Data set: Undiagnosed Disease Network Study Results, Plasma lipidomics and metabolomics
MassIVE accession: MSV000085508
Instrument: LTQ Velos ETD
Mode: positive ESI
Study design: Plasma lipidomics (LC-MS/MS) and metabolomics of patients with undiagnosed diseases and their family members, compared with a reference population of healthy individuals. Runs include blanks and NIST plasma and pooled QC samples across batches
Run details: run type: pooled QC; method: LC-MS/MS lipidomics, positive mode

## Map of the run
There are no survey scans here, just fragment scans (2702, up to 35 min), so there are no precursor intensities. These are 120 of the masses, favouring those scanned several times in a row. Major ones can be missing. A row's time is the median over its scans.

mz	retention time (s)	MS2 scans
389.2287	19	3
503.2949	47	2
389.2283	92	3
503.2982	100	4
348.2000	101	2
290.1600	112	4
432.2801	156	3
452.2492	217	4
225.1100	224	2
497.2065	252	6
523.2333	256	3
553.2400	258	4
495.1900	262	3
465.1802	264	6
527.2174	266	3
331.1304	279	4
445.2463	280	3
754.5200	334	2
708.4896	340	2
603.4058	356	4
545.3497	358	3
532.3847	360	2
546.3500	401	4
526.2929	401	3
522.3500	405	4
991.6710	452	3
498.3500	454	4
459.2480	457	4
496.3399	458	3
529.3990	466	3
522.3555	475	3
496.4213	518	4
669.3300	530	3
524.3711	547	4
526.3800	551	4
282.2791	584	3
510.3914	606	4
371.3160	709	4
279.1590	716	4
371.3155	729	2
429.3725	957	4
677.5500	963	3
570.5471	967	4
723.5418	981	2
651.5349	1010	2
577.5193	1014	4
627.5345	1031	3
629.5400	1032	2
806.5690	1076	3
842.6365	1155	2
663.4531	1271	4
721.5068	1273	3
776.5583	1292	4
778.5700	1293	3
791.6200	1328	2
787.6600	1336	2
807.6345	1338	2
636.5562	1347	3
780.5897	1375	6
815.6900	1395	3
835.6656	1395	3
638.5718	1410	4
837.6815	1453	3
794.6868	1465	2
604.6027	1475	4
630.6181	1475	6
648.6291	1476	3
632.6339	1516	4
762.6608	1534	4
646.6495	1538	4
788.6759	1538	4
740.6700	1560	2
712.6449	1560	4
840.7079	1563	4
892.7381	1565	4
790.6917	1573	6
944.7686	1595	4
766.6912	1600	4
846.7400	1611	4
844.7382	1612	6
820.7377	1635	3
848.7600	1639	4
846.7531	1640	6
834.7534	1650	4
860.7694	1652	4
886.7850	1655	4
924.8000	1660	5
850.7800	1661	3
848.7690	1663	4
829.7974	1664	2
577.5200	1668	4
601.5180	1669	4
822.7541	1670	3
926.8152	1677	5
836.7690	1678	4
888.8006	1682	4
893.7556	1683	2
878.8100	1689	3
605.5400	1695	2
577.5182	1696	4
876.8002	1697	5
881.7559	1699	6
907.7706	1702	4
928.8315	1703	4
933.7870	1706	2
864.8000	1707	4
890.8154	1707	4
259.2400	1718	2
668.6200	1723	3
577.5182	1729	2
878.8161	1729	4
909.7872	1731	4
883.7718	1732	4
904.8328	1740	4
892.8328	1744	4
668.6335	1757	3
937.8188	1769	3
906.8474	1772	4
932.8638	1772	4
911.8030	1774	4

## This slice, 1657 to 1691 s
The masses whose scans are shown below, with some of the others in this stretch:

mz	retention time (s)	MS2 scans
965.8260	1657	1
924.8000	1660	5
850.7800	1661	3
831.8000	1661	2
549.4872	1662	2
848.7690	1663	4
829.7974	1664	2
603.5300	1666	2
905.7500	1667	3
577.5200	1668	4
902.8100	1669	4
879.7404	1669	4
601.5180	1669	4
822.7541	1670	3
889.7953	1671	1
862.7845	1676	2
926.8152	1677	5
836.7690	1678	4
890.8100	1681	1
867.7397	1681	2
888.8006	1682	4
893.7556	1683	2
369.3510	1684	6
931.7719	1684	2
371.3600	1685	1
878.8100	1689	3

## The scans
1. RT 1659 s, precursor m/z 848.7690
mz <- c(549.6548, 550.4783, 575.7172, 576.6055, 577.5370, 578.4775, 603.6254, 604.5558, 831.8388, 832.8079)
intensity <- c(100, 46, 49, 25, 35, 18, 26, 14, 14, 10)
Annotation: The ion is C53H102NO6+. This scan alone may not settle the call.

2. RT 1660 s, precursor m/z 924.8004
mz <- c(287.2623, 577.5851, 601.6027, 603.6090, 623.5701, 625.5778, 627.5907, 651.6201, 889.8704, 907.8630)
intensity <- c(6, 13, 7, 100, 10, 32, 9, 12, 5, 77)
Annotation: Fragment formulas: 627.5907 C39H79O5+, 625.5778 C39H77O5+, 603.6090 C41H79O2+. Tentative composition C59H106NO6+.

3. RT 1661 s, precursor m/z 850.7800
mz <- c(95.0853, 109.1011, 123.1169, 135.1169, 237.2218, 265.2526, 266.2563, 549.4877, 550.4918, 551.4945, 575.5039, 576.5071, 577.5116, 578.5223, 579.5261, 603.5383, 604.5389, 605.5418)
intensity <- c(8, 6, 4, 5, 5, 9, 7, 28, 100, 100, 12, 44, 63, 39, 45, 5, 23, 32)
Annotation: Tentative composition C53H102NO6+. What was isolated is the M+2 isotope of that ion.

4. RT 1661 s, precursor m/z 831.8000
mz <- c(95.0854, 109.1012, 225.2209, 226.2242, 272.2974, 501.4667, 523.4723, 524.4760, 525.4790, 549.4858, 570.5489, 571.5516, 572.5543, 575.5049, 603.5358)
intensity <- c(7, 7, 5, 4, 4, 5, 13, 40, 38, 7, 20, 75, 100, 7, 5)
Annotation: Fragments with one fitting formula: 109.1012 C8H13+, 95.0854 C7H11+. No confident formula. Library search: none.

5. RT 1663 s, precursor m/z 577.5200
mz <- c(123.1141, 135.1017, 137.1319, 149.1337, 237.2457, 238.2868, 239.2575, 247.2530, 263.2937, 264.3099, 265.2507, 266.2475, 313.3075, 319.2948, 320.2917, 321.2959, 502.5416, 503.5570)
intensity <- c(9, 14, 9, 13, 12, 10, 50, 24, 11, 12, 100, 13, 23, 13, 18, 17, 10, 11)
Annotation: The ion is C37H69O4+. This scan alone may not settle the call.

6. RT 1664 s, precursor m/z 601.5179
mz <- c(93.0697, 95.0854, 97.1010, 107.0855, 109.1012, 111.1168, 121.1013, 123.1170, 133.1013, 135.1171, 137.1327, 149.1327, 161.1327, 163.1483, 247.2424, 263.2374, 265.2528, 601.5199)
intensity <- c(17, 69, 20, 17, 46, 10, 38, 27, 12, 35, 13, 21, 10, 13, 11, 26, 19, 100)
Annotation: Assigned ions: 109.1012 C8H13+, 95.0854 C7H11+. Tentative composition C39H69O4+. Confidence 0.85.

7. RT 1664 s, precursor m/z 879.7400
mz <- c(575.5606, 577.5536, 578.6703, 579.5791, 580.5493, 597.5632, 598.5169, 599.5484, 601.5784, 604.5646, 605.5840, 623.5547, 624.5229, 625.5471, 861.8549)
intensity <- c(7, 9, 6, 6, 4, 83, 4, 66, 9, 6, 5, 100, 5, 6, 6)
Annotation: The ion is C55H100NaO6+. This scan alone may not settle the call.

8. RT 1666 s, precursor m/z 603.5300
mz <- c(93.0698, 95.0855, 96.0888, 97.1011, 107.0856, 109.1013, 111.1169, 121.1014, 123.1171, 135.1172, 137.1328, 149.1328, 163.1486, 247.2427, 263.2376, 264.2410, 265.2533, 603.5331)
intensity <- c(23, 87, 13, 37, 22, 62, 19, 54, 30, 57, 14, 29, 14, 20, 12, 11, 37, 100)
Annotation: Candidate ion formulas, none certain: C34H71N2O6+, score 0.68. If C34H71N2O6+: fragment formulas: 265.2533 C18H33O+, 135.1172 C10H15+, 121.1014 C9H13+, 109.1013 C8H13+, 97.1011 C7H13+, 95.0855 C7H11+. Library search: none.

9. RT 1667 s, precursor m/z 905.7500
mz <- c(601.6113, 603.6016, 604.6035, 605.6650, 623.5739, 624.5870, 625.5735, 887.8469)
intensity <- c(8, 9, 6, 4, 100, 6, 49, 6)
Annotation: Tentative composition C57H100NaO6+.

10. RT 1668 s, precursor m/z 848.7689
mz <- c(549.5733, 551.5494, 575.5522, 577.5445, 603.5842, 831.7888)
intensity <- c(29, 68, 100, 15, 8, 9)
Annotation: The ion is C53H102NO6+. This scan alone may not settle the call.

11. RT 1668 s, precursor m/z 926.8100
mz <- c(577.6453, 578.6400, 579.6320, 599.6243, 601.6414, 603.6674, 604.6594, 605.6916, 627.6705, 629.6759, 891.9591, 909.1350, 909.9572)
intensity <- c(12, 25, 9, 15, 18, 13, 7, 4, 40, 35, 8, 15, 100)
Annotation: The ion is C59H106NO6+. What was isolated is the M+2 isotope of that ion.

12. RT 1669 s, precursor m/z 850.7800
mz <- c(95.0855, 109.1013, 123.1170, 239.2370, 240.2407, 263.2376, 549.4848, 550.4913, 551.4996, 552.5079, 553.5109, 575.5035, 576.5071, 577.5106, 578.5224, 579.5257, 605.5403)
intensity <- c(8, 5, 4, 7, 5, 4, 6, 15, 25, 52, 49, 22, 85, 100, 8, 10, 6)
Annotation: Tentative composition C53H102NO6+. What was isolated is the M+2 isotope of that ion.

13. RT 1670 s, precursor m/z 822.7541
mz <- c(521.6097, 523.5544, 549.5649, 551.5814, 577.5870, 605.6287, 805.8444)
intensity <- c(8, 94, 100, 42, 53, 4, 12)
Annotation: The ion is C51H100NO6+. This scan alone may not settle the call.

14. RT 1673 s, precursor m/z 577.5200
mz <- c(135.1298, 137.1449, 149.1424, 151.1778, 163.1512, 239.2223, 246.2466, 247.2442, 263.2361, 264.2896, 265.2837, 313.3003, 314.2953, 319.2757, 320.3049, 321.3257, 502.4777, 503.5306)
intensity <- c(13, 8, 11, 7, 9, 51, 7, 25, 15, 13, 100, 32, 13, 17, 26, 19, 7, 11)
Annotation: The ion is C37H69O4+. This scan alone may not settle the call.

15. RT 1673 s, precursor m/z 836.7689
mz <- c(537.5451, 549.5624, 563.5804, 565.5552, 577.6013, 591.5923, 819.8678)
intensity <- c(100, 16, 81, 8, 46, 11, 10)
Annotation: Tentative composition C52H102NO6+. This scan alone may not settle the call.

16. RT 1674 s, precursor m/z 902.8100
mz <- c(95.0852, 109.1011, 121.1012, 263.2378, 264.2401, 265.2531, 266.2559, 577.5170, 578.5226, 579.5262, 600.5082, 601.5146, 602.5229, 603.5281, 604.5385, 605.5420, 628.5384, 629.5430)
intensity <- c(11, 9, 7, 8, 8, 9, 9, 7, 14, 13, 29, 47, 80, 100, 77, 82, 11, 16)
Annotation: Tentative composition C57H106NO6+. What was isolated is the M+2 isotope of that ion.

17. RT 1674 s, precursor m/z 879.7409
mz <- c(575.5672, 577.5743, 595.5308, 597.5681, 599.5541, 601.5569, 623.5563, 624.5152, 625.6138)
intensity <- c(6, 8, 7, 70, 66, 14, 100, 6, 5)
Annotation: Likely formula C55H100O6 ([M+Na]+, ion C55H100NaO6+). Confidence 0.92. Likely class: Glycerolipids. This scan alone may not settle the call.

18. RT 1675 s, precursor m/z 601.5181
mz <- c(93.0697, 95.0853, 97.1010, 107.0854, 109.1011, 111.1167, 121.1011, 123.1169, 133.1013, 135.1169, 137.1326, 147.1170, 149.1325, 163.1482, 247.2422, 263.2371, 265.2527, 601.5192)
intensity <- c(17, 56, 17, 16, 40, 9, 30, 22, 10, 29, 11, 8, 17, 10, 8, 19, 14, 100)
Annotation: Fragments: 263.2371 C18H31O+, 135.1169 C10H15+, 123.1169 C9H15+, 121.1011 C9H13+, 109.1011 C8H13+, 95.0853 C7H11+. Tentative composition C39H69O4+. Confidence 0.85.

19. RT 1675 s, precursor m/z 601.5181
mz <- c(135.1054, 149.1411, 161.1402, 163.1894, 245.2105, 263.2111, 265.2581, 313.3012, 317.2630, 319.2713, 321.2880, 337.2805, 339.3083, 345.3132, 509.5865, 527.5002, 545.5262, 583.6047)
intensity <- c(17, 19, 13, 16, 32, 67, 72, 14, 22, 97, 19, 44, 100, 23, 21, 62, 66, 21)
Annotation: Tentative composition C39H69O4+. Some main peaks are unassigned, so the spectrum may be mixed.

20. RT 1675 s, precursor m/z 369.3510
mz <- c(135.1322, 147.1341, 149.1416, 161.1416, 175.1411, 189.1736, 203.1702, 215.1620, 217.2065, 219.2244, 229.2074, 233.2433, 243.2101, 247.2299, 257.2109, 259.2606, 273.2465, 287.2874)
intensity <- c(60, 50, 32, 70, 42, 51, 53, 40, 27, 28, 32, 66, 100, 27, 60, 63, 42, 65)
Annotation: Tentative composition C27H45+. Some main peaks are unassigned, so the spectrum may be mixed.

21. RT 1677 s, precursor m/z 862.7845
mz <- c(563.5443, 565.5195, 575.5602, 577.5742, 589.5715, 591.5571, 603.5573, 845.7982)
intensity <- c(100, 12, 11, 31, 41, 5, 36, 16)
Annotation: Assigned product ions: 603.5573 C36H75O6+, 565.5195 C36H69O4+. Tentative composition C54H104NO6+.

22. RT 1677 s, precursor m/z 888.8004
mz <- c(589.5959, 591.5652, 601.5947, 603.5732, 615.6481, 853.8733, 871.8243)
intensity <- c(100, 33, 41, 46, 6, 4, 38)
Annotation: Fragments: 603.5732 C40H75O3+, 601.5947 C41H77O2+. Tentative composition C56H106NO6+.

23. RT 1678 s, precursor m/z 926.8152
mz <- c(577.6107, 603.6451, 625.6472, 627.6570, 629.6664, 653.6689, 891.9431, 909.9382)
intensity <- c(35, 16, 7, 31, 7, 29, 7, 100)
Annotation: Fragment formulas: 625.6472 C41H85O3+, 603.6451 C42H83O+. Tentative composition C59H108NO6+.

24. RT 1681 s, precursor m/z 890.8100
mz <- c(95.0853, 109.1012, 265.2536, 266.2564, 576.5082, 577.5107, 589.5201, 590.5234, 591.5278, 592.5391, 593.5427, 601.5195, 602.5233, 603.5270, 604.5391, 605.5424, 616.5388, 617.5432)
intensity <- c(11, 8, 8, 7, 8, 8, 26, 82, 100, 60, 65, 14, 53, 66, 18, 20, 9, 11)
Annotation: The ion is C56H106NO6+. What was isolated is the M+2 isotope of that ion.

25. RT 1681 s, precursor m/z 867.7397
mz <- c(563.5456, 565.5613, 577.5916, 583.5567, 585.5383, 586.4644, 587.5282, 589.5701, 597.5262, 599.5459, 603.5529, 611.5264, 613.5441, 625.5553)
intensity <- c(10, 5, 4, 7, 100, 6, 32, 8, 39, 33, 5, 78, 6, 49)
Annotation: The ion is C54H100NaO6+. This scan alone may not settle the call.

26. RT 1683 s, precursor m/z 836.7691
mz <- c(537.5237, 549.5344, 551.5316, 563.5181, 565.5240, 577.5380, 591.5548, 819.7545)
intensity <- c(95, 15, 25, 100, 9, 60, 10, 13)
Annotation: The ion is C52H102NO6+. This scan alone may not settle the call.

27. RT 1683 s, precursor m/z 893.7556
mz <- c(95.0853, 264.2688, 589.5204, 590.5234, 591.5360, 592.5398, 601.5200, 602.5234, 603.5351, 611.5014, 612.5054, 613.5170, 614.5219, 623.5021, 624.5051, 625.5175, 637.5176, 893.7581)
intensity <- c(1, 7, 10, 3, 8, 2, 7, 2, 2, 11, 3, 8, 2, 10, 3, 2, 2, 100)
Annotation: Peaks explained: 637.5176 C40H70NaO4+, 623.5021 C39H68NaO4+, 601.5200 C39H69O4+, 591.5360 C38H71O4+, 589.5204 C38H69O4+, 95.0853 C7H11+. Likely formula C56H102O6 ([M+Na]+, ion C56H102NaO6+). Confidence 0.90.

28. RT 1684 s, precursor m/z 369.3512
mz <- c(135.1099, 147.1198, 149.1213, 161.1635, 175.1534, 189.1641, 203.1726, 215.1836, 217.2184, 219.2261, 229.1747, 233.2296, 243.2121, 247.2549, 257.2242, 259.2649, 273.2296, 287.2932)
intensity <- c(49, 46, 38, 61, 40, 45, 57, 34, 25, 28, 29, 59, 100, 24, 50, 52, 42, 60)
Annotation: Tentative composition C27H45+. Some main peaks are unassigned, so the spectrum may be mixed.

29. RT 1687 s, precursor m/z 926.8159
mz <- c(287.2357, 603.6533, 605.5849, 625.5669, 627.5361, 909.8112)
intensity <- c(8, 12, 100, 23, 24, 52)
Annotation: Tentative composition C59H108NO6+. This scan alone may not settle the call. Confidence 0.88.

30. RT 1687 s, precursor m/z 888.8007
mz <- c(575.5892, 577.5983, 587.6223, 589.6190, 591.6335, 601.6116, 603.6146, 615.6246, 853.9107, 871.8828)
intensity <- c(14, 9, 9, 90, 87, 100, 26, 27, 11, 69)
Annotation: Elutes with scan 27, and the two masses fit one molecule, C56H102O6, as [M+Na]+ there and [M+NH4]+ here. So this ion is probably C56H106NO6+.

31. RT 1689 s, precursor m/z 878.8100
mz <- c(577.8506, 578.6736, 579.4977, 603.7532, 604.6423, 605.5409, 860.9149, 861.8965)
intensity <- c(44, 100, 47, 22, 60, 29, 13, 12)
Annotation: Tentative composition C55H106NO6+. What was isolated is the M+2 isotope of that ion.

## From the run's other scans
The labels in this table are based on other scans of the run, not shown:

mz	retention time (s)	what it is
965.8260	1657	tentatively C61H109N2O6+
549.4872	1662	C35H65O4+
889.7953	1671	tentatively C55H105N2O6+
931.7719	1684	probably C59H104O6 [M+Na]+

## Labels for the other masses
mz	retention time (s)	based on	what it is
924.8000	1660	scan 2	tentatively C59H106NO6+
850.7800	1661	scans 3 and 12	perhaps an isotope peak of C53H102NO6+
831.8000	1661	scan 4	unassigned
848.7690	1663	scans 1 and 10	probably C53H102NO6+
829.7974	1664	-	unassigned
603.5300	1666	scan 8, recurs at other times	unassigned (perhaps background, or a peak's tail)
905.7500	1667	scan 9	perhaps an isotope peak of C57H100NaO6+
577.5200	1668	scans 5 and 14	probably C37H69O4+
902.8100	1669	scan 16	perhaps an isotope peak of C57H106NO6+
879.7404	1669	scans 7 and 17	probably C55H100O6 [M+Na]+
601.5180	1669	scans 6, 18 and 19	tentatively C39H69O4+
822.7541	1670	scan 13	probably C51H100NO6+
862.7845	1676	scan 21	tentatively C54H104NO6+
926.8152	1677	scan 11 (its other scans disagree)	perhaps an isotope peak of C59H106NO6+
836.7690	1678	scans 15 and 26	tentatively C52H102NO6+
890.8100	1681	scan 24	perhaps an isotope peak of C56H106NO6+
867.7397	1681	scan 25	probably C54H100NaO6+
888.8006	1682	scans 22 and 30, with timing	probably [M+NH4]+ of the molecule that gives 893.7556 (C56H102O6)
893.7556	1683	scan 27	probably C56H102O6 [M+Na]+
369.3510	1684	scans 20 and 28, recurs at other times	tentatively C27H45+ (the spectrum may be mixed) (perhaps background, or a peak's tail)
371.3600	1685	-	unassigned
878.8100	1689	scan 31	perhaps an isotope peak of C55H106NO6+

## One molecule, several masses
- At 1683 s, 2 masses probably come from one molecule, C56H102O6: 893.7556 [M+Na]+ and 888.8006 [M+NH4]+.